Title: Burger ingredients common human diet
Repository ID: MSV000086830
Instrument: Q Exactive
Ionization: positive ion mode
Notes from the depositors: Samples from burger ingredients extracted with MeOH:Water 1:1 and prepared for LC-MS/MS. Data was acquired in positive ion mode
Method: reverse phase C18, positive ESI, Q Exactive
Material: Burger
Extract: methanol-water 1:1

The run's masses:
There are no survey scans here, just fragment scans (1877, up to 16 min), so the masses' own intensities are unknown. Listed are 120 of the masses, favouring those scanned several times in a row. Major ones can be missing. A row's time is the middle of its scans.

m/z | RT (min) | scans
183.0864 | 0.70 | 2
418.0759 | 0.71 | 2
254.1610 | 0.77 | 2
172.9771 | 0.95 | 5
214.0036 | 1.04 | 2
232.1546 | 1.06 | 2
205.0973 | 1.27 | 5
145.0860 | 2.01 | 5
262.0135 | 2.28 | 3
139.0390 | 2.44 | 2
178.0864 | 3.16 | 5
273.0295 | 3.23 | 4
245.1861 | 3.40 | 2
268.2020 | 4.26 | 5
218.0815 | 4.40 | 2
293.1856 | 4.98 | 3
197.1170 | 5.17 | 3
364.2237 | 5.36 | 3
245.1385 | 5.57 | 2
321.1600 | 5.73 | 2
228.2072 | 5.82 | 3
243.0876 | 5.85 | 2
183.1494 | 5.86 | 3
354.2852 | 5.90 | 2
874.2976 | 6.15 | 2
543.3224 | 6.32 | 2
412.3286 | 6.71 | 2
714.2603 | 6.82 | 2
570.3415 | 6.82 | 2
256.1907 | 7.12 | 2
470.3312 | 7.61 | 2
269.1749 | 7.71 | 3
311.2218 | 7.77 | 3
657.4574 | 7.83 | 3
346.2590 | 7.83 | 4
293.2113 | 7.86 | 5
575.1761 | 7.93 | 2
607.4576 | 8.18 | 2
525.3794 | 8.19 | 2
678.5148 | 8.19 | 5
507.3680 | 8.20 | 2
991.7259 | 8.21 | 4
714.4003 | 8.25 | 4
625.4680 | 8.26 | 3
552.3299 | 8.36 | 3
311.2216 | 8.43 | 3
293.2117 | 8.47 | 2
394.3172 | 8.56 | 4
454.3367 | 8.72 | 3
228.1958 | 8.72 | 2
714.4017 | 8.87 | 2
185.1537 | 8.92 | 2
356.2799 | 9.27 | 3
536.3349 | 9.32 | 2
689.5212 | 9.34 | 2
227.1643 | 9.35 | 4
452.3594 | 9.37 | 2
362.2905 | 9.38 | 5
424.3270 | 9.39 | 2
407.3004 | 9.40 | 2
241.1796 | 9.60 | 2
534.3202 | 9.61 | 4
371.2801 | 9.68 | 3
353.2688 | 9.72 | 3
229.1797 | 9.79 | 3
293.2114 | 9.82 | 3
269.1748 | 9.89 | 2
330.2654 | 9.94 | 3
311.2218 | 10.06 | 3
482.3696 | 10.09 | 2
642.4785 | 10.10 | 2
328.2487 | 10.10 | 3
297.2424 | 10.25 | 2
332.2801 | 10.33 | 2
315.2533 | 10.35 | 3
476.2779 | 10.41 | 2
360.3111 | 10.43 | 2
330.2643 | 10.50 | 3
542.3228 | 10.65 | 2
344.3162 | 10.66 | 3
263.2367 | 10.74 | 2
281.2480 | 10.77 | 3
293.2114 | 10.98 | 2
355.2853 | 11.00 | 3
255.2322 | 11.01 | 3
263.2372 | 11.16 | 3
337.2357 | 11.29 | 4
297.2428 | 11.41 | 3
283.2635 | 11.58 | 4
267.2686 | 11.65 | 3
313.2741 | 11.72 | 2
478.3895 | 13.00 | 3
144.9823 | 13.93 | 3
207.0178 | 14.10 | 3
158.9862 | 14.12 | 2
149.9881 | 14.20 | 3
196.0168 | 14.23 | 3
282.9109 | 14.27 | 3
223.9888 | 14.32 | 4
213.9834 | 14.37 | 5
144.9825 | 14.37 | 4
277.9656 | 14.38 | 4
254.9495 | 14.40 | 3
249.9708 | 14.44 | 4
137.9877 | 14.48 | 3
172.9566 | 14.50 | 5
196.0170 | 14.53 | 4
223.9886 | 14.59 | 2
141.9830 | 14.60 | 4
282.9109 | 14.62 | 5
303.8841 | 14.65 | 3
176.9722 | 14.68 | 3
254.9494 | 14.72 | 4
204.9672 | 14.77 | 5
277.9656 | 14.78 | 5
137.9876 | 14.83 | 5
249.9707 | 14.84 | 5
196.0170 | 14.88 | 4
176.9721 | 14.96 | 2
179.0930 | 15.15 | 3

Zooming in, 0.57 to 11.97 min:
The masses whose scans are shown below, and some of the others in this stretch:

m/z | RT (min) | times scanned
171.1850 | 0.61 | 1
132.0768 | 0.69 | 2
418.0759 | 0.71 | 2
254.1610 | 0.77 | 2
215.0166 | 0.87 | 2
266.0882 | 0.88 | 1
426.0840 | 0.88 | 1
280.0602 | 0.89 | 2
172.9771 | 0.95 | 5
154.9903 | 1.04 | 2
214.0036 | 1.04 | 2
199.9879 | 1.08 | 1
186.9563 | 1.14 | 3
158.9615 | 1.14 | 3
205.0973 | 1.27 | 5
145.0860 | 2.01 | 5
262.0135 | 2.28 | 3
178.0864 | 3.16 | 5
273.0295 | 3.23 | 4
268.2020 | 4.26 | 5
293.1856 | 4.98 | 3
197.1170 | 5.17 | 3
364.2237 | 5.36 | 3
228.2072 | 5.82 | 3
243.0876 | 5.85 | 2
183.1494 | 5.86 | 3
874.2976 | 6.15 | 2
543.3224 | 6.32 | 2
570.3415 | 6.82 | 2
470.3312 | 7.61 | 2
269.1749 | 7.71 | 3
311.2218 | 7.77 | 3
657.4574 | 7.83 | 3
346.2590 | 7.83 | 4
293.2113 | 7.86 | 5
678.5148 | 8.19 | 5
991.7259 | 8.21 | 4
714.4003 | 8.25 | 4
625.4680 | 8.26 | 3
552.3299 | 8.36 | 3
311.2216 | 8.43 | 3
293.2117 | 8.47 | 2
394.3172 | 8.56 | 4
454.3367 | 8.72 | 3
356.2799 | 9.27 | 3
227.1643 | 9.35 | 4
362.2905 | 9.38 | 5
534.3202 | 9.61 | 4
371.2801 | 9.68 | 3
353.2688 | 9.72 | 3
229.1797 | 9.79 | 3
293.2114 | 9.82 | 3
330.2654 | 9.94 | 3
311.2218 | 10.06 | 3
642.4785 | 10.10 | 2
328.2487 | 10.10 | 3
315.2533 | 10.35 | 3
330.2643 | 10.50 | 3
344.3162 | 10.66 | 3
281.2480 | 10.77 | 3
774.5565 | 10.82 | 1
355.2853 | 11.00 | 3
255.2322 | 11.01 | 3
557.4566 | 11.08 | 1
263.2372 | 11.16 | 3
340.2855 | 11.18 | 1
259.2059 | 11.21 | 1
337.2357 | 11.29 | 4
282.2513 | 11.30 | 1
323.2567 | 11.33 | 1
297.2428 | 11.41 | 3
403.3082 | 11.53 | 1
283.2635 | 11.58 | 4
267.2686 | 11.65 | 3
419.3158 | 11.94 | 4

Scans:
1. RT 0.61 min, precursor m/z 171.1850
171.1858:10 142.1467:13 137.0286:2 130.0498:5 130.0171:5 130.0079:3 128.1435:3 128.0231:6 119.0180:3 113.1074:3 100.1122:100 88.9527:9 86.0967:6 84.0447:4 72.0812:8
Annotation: Likely formula C10H22N2 ([M+H]+, ion C10H23N2+).
Peaks: m/z 171.1858 C10H23N2+ precursor; m/z 100.1122 C6H14N+; m/z 86.0967 C5H12N+; m/z 72.0812 C4H10N+

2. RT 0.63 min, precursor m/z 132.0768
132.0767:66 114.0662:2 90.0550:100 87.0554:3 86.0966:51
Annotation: [M+H]+ of C4H9N3O2, probably Creatine, CN(CC(=O)O)C(=N)N.
Peaks: m/z 132.0767 C4H10N3O2+ precursor; m/z 90.0550 C3H8NO2+
Possible structures for C4H9N3O2 [M+H]+ (probability): Creatine, CN(CC(=O)O)C(=N)N 88%; something else 12%

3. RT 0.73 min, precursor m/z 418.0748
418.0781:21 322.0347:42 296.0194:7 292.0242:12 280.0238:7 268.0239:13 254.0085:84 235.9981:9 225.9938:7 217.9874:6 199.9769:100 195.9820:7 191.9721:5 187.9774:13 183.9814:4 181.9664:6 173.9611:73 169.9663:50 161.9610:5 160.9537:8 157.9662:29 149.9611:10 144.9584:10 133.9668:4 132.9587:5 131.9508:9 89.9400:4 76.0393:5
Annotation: Reads as inorganic or metal-containing ion.

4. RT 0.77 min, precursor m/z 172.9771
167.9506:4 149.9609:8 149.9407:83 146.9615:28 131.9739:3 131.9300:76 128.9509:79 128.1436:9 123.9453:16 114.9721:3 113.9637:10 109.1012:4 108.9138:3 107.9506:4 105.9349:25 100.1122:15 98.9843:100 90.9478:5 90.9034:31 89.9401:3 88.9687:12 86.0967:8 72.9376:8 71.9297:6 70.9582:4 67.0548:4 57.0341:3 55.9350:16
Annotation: Reads as inorganic or metal-containing ion.

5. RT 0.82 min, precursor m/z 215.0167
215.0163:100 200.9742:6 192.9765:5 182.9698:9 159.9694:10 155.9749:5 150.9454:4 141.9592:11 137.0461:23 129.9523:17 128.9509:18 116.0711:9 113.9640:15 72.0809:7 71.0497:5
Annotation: Composition C6H8NaO7+; not identified further. Another ion of the same compound would help confirm this.

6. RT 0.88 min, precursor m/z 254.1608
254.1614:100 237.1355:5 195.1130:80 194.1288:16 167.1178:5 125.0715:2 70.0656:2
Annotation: [M+H]+ of C11H19N5O2; a weak lead is Verpacamide A, NC(N)=NCCCC1NC(=O)C2CCCN2C1=O or something close to it. Likely class: Carboxylic acids and derivatives.
Peaks: m/z 254.1614 C11H20N5O2+ precursor; m/z 237.1355 C11H17N4O2+; m/z 195.1130 C10H15N2O2+; m/z 194.1288 C10H16N3O+; m/z 167.1178 C9H15N2O+

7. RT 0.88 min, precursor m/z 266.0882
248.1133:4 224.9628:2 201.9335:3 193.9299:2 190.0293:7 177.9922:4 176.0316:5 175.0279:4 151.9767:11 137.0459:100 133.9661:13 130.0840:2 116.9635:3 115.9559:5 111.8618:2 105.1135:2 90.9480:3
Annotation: Mass differences fit C5H7NO3 to 137.0459. Fragments with one fitting formula: 137.0459 C5H5N4O+. No formula scored well. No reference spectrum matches.

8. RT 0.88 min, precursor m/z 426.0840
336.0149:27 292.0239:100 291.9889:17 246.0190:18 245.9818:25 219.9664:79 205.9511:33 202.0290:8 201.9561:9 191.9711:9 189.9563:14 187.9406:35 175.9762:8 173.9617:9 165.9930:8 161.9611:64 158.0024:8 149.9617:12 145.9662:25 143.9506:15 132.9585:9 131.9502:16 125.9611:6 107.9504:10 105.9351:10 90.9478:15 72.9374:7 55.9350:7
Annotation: Reads as inorganic or metal-containing ion.

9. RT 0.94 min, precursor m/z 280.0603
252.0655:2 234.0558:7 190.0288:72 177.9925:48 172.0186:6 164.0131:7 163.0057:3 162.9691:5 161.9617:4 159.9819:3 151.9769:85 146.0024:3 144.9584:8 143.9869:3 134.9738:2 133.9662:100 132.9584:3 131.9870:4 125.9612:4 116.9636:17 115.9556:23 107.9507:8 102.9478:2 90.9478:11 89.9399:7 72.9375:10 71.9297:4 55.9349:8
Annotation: Reads as inorganic or metal-containing ion.

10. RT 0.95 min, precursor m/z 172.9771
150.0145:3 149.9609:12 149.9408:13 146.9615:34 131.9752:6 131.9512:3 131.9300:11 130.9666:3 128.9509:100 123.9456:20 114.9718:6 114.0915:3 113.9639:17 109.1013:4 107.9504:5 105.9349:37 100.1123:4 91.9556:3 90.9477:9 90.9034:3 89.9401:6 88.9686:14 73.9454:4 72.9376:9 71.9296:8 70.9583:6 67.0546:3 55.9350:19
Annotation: Reads as inorganic or metal-containing ion.

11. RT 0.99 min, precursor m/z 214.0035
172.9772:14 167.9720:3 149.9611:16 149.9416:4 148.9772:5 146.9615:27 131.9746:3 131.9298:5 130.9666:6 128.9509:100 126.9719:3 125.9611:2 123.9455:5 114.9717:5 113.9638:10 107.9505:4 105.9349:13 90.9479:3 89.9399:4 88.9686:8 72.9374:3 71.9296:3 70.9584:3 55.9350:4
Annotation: Reads as inorganic or metal-containing ion.

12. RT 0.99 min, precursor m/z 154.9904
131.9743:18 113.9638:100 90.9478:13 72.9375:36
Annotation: Reads as inorganic or metal-containing ion.

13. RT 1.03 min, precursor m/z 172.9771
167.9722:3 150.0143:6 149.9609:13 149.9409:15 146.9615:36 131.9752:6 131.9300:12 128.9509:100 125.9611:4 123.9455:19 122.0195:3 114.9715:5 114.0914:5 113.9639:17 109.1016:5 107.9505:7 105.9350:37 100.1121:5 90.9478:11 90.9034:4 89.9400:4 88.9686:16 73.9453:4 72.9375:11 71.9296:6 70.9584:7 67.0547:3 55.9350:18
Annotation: Reads as inorganic or metal-containing ion.

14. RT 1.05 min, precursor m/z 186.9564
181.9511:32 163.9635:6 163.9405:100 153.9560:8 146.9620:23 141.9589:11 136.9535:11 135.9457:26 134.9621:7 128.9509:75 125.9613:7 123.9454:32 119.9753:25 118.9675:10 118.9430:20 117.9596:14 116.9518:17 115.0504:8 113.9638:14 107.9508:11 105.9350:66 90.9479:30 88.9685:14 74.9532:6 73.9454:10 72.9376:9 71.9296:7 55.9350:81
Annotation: Reads as inorganic or metal-containing ion.

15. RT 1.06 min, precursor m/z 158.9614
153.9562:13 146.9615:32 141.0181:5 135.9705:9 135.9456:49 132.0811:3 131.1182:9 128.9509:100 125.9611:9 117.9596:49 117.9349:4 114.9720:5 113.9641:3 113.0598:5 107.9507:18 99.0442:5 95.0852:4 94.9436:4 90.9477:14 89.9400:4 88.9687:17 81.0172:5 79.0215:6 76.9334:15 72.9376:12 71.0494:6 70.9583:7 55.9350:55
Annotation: Reads as salt cluster ion.

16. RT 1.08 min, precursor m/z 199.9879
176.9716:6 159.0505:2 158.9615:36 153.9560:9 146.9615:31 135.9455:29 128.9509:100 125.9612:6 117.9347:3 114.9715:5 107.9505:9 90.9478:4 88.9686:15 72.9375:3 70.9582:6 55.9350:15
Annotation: Reads as inorganic or metal-containing ion.

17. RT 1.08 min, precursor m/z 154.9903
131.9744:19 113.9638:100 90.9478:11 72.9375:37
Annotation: Reads as inorganic or metal-containing ion.

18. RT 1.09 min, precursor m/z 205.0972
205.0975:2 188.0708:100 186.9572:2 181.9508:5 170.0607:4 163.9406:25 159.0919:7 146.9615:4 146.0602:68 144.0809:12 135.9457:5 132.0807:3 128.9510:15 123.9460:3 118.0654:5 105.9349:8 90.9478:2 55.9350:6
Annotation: [M+H]+ of C11H12N2O2, probably Tryptophan, NC(Cc1c[nH]c2ccccc12)C(=O)O.
Peaks: m/z 205.0975 C11H13N2O2+ precursor; m/z 188.0708 C11H10NO2+; m/z 159.0919 C10H11N2+ tryptophan immonium; m/z 146.0602 C9H8NO+; m/z 144.0809 C10H10N+; m/z 118.0654 C8H8N+ (piece *c1c[nH]c2ccccc12)
Possible structures for C11H12N2O2 [M+H]+ (probability): Tryptophan, NC(Cc1c[nH]c2ccccc12)C(=O)O 83%; something else 17%

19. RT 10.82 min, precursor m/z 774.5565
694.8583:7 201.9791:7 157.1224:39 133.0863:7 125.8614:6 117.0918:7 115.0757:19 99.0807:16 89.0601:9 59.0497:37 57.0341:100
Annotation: Ion formula probably C38H80NO14+.
Peaks: m/z 157.1224 C9H17O2+; m/z 133.0863 C6H13O3+; m/z 117.0918 C6H13O2+; m/z 115.0757 C6H11O2+; m/z 99.0807 C6H11O+; m/z 89.0601 C4H9O2+; m/z 59.0497 C3H7O+; m/z 57.0341 C3H5O+
Possible structures for C38H76O14 [M+NH4]+ (probability): C=CCOC(C)COC(C)COC(C)COC(C)COC(C)COC(C)COC(C)COC(C)COC(C)COCCOCCOCCOCCO (in silico) 10%; C=CCOCC(C)OCC(C)OCC(C)OCC(C)OCC(C)OCC(C)OCC(C)OCC(C)OCC(C)OCCOCCOCCOCCO (in silico) 4%; something else 86%

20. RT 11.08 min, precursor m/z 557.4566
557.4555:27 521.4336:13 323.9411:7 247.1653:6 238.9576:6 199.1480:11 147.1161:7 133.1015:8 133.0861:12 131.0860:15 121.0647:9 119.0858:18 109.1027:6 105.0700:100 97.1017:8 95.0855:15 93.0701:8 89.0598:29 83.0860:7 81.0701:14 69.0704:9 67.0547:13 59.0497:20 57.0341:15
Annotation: Ion formula probably C36H61O4+.
Peaks: m/z 557.4555 C36H61O4+ precursor; m/z 199.1480 C15H19+; m/z 147.1161 C11H15+; m/z 133.1015 C10H13+; m/z 131.0860 C10H11+; m/z 121.0647 C8H9O+; m/z 119.0858 C9H11+; m/z 105.0700 C8H9+; m/z 97.1017 C7H13+; m/z 95.0855 C7H11+; m/z 93.0701 C7H9+; m/z 83.0860 C6H11+; m/z 81.0701 C6H9+; m/z 69.0704 C5H9+; m/z 67.0547 C5H7+; m/z 59.0497 C3H7O+; m/z 57.0341 C3H5O+

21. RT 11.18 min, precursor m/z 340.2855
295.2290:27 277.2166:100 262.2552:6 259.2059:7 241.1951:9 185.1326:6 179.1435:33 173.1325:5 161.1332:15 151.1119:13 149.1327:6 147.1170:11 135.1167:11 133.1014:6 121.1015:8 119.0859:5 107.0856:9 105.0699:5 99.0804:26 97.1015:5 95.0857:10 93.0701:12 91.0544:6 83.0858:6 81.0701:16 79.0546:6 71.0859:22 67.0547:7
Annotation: Likely formula C20H34O3 ([M+NH4]+, ion C20H38NO3+).
Peaks: m/z 277.2166 C18H29O2+; m/z 259.2059 C18H27O+; m/z 241.1951 C18H25+; m/z 185.1326 C14H17+; m/z 179.1435 C12H19O+; m/z 173.1325 C13H17+; m/z 161.1332 C12H17+; m/z 151.1119 C10H15O+; m/z 149.1327 C11H17+; m/z 147.1170 C11H15+; m/z 135.1167 C10H15+; m/z 133.1014 C10H13+; m/z 121.1015 C9H13+; m/z 119.0859 C9H11+; m/z 107.0856 C8H11+; m/z 105.0699 C8H9+; m/z 99.0804 C6H11O+; m/z 97.1015 C7H13+; m/z 95.0857 C7H11+; m/z 93.0701 C7H9+; m/z 91.0544 C7H7+; m/z 83.0858 C6H11+; m/z 81.0701 C6H9+; m/z 79.0546 C6H7+; m/z 71.0859 C5H11+; m/z 67.0547 C5H7+

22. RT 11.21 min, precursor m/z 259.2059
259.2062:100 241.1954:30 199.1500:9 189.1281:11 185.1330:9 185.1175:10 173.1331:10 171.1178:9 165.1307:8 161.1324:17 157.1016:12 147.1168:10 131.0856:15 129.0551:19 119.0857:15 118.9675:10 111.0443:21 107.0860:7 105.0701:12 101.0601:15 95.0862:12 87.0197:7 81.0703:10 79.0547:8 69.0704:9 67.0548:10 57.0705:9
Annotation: Likely formula C18H26O ([M+H]+, ion C18H27O+).
Peaks: m/z 259.2062 C18H27O+ precursor; m/z 241.1954 C18H25+; m/z 189.1281 C13H17O+; m/z 185.1330 C14H17+; m/z 173.1331 C13H17+; m/z 171.1178 C13H15+; m/z 161.1324 C12H17+; m/z 157.1016 C12H13+; m/z 147.1168 C11H15+; m/z 131.0856 C10H11+; m/z 119.0857 C9H11+; m/z 107.0860 C8H11+; m/z 105.0701 C8H9+; m/z 95.0862 C7H11+; m/z 81.0703 C6H9+; m/z 79.0547 C6H7+; m/z 69.0704 C5H9+; m/z 67.0548 C5H7+; m/z 57.0705 C4H9+

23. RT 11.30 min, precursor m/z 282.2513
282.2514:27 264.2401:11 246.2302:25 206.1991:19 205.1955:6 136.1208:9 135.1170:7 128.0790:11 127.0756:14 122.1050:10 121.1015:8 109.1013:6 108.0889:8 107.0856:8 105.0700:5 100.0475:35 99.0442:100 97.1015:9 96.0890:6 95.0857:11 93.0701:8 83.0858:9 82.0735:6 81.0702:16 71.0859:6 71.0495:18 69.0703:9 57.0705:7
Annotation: Composition C18H33O2+; not identified further. What was isolated is the M+1 isotope of that ion.

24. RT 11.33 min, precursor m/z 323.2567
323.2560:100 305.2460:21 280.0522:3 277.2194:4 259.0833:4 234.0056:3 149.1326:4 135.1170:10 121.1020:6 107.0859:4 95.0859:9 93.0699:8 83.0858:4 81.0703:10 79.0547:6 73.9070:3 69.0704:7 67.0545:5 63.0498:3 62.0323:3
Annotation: Ion formula probably C18H36NaO3+. Another ion of the same compound would help confirm this.
Peaks: m/z 323.2560 C18H36NaO3+ precursor; m/z 305.2460 C18H34NaO2+; m/z 149.1326 C11H17+; m/z 135.1170 C10H15+; m/z 121.1020 C9H13+; m/z 107.0859 C8H11+; m/z 95.0859 C7H11+; m/z 93.0699 C7H9+; m/z 83.0858 C6H11+; m/z 81.0703 C6H9+; m/z 79.0547 C6H7+; m/z 69.0704 C5H9+; m/z 67.0545 C5H7+

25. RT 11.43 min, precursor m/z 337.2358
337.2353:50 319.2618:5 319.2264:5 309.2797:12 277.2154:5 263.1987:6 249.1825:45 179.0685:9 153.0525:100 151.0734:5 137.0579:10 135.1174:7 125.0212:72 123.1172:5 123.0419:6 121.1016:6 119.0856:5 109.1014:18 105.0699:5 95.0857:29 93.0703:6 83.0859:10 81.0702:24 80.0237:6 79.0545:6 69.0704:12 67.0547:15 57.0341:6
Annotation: Ion formula probably C18H34NaO4+. Another ion of the same compound would help confirm this.
Peaks: m/z 337.2353 C18H34NaO4+ precursor; m/z 263.1987 C15H28NaO2+; m/z 249.1825 C14H26NaO2+; m/z 179.0685 C8H12NaO3+; m/z 153.0525 C6H10NaO3+; m/z 151.0734 C7H12NaO2+; m/z 137.0579 C6H10NaO2+; m/z 135.1174 C10H15+; m/z 125.0212 C4H6NaO3+; m/z 123.1172 C9H15+; m/z 123.0419 C5H8NaO2+; m/z 121.1016 C9H13+; m/z 119.0856 C9H11+; m/z 109.1014 C8H13+; m/z 105.0699 C8H9+; m/z 95.0857 C7H11+; m/z 93.0703 C7H9+; m/z 83.0859 C6H11+; m/z 81.0702 C6H9+; m/z 79.0545 C6H7+; m/z 69.0704 C5H9+; m/z 67.0547 C5H7+; m/z 57.0341 C3H5O+

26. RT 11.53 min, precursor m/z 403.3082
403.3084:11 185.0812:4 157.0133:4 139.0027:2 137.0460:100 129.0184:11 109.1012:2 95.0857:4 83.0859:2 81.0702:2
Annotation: Fragments with one fitting formula: 137.0460 C5H5N4O+, 129.0184 C5H5O4+. No formula scored well. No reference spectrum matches.

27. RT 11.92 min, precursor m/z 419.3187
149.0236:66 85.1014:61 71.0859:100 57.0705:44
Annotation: Fragments with one fitting formula: 85.1014 C6H13+, 71.0859 C5H11+, 57.0705 C4H9+. Formula candidates: C23H47O4S+ 0.26. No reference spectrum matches.

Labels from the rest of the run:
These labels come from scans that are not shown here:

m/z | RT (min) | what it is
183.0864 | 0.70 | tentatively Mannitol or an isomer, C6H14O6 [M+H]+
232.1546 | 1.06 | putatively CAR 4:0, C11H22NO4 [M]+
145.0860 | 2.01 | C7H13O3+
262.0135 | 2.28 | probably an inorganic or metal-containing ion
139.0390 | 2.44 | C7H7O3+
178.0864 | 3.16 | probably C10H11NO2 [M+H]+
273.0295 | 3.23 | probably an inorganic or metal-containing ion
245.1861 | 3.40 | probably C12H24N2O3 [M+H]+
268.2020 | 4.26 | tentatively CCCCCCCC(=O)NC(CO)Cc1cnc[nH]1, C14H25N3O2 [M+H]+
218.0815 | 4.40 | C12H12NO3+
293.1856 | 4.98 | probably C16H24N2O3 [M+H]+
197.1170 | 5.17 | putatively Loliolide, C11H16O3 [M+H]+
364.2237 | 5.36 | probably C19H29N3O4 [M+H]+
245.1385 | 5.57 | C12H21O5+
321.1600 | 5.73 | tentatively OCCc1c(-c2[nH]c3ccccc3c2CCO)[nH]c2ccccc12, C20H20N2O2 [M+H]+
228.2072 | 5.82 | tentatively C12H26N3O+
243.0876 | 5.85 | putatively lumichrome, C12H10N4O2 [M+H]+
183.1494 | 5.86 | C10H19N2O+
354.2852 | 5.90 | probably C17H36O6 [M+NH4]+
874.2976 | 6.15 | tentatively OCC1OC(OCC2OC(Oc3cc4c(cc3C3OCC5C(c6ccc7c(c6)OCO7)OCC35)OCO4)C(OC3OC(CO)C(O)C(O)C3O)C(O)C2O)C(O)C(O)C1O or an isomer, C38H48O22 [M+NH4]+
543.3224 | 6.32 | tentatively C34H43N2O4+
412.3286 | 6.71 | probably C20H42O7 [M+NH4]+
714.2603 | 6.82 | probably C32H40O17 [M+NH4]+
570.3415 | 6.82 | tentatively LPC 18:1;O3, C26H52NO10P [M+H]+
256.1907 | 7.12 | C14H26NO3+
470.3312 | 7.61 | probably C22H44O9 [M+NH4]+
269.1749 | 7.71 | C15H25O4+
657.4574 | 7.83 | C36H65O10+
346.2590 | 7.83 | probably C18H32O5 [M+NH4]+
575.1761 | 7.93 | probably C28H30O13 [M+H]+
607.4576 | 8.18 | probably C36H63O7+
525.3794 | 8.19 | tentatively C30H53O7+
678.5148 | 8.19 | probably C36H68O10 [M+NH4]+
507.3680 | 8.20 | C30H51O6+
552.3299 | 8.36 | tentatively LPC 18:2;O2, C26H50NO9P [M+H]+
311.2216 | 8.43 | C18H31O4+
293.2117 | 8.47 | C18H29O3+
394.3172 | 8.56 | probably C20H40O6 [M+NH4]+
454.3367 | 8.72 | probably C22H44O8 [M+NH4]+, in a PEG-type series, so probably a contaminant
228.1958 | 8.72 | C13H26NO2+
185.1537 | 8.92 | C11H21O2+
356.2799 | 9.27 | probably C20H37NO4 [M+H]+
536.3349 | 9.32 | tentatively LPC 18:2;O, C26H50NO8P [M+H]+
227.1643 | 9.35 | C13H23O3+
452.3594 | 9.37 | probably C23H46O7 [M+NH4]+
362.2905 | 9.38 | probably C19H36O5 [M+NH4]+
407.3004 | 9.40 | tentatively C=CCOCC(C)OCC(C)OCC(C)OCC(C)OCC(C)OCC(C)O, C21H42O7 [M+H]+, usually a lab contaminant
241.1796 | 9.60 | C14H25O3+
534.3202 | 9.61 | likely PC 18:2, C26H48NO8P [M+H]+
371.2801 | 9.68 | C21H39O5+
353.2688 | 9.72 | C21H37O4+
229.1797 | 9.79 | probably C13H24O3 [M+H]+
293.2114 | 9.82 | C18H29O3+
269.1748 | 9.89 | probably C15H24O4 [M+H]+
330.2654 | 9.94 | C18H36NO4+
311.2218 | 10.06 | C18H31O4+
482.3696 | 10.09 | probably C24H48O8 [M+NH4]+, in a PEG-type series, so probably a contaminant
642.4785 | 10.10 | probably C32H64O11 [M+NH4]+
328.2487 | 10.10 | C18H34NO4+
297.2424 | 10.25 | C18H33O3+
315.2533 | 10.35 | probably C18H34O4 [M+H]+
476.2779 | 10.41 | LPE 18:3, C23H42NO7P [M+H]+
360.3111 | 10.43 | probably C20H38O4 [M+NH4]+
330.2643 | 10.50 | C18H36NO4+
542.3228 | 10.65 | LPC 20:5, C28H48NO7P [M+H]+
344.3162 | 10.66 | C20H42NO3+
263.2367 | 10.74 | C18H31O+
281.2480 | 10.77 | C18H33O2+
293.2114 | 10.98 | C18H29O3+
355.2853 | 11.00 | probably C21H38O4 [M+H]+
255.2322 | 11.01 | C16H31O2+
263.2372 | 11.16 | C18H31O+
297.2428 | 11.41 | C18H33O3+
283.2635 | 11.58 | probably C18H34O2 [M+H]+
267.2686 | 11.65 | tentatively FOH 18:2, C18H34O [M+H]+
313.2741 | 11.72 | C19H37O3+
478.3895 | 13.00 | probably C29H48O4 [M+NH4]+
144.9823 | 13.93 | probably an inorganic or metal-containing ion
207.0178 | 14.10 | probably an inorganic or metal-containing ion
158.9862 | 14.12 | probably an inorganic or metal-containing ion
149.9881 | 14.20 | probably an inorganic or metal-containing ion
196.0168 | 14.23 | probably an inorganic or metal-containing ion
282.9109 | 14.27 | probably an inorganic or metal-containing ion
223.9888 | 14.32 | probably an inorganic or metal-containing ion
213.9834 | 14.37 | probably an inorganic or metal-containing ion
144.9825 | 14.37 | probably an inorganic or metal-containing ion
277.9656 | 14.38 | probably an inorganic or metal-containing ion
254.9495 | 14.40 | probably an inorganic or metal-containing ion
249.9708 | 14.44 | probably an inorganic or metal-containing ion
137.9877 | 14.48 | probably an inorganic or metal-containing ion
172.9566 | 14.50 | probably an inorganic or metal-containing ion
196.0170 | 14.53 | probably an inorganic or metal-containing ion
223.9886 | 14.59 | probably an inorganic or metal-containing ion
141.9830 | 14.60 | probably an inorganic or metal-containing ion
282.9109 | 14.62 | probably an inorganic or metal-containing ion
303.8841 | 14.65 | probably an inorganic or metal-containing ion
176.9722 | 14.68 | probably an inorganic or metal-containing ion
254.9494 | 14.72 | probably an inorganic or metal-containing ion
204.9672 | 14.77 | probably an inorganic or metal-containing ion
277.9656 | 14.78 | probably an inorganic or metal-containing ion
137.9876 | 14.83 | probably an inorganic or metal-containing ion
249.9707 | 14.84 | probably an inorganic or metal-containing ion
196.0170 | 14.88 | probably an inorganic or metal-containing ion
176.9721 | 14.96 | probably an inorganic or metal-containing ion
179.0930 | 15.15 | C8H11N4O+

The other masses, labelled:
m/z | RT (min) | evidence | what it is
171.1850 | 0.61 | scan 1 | probably C10H22N2 [M+H]+
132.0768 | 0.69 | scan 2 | likely Creatine, C4H9N3O2 [M+H]+
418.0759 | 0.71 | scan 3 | probably an inorganic or metal-containing ion
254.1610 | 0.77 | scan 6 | tentatively Verpacamide A or an isomer, C11H19N5O2 [M+H]+
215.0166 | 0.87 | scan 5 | probably C6H8NaO7+
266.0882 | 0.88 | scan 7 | unknown
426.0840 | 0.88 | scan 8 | probably an inorganic or metal-containing ion
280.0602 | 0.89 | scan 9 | probably an inorganic or metal-containing ion
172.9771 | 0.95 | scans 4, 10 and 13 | probably an inorganic or metal-containing ion
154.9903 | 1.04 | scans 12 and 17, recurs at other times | probably an inorganic or metal-containing ion (perhaps background, or a peak's tail)
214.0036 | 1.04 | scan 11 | probably an inorganic or metal-containing ion
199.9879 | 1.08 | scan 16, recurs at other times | probably an inorganic or metal-containing ion (perhaps background, or a peak's tail)
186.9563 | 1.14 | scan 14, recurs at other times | probably an inorganic or metal-containing ion (perhaps background, or a peak's tail)
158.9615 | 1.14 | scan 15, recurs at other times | probably a salt cluster ion (perhaps background, or a peak's tail)
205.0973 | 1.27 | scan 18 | likely Tryptophan, C11H12N2O2 [M+H]+
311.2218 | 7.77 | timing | probably [M+H-H2O]+ of the molecule that gives 346.2590 (C18H32O5)
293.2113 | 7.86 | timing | probably [M+H-2H2O]+ of the molecule that gives 346.2590 (C18H32O5)
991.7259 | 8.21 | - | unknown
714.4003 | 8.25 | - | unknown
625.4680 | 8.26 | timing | probably [M+H-2H2O]+ of the molecule that gives 678.5148 (C36H68O10)
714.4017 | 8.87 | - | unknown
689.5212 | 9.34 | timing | probably [2M+H]+ of the molecule that gives 362.2905 (C19H36O5)
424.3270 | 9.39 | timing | probably [M+NH4]+ of the molecule that gives 407.3004 (tentatively C=CCOCC(C)OCC(C)OCC(C)OCC(C)OCC(C)OCC(C)O), usually a lab contaminant
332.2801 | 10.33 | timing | probably [M+NH4]+ of the molecule that gives 315.2533 (C18H34O4)
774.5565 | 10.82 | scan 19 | tentatively C38H80NO14+
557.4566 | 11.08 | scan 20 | tentatively C36H61O4+
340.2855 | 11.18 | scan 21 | probably C20H34O3 [M+NH4]+
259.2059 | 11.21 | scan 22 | probably C18H26O [M+H]+
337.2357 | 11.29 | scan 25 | tentatively C18H34NaO4+
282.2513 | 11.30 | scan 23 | perhaps an isotope peak of C18H33O2+
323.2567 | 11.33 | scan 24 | tentatively C18H36NaO3+
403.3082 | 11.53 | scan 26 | unknown
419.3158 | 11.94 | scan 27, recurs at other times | unknown (perhaps background, or a peak's tail)

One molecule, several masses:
- At 7.83 min, 3 masses probably come from one molecule, C18H32O5: 346.2590 [M+NH4]+, 311.2218 [M+H-H2O]+ and 293.2113 [M+H-2H2O]+.
- At 8.19 min, 2 masses probably come from one molecule, C36H68O10: 678.5148 [M+NH4]+ and 625.4680 [M+H-2H2O]+.
- At 9.38 min, 2 masses probably come from one molecule, C19H36O5: 362.2905 [M+NH4]+ and 689.5212 [2M+H]+.
- At 9.40 min, 2 masses probably come from one molecule, tentatively C=CCOCC(C)OCC(C)OCC(C)OCC(C)OCC(C)OCC(C)O (C21H42O7), usually a lab contaminant: 407.3004 [M+H]+ and 424.3270 [M+NH4]+.
- At 10.35 min, 2 masses probably come from one molecule, C18H34O4: 315.2533 [M+H]+ and 332.2801 [M+NH4]+.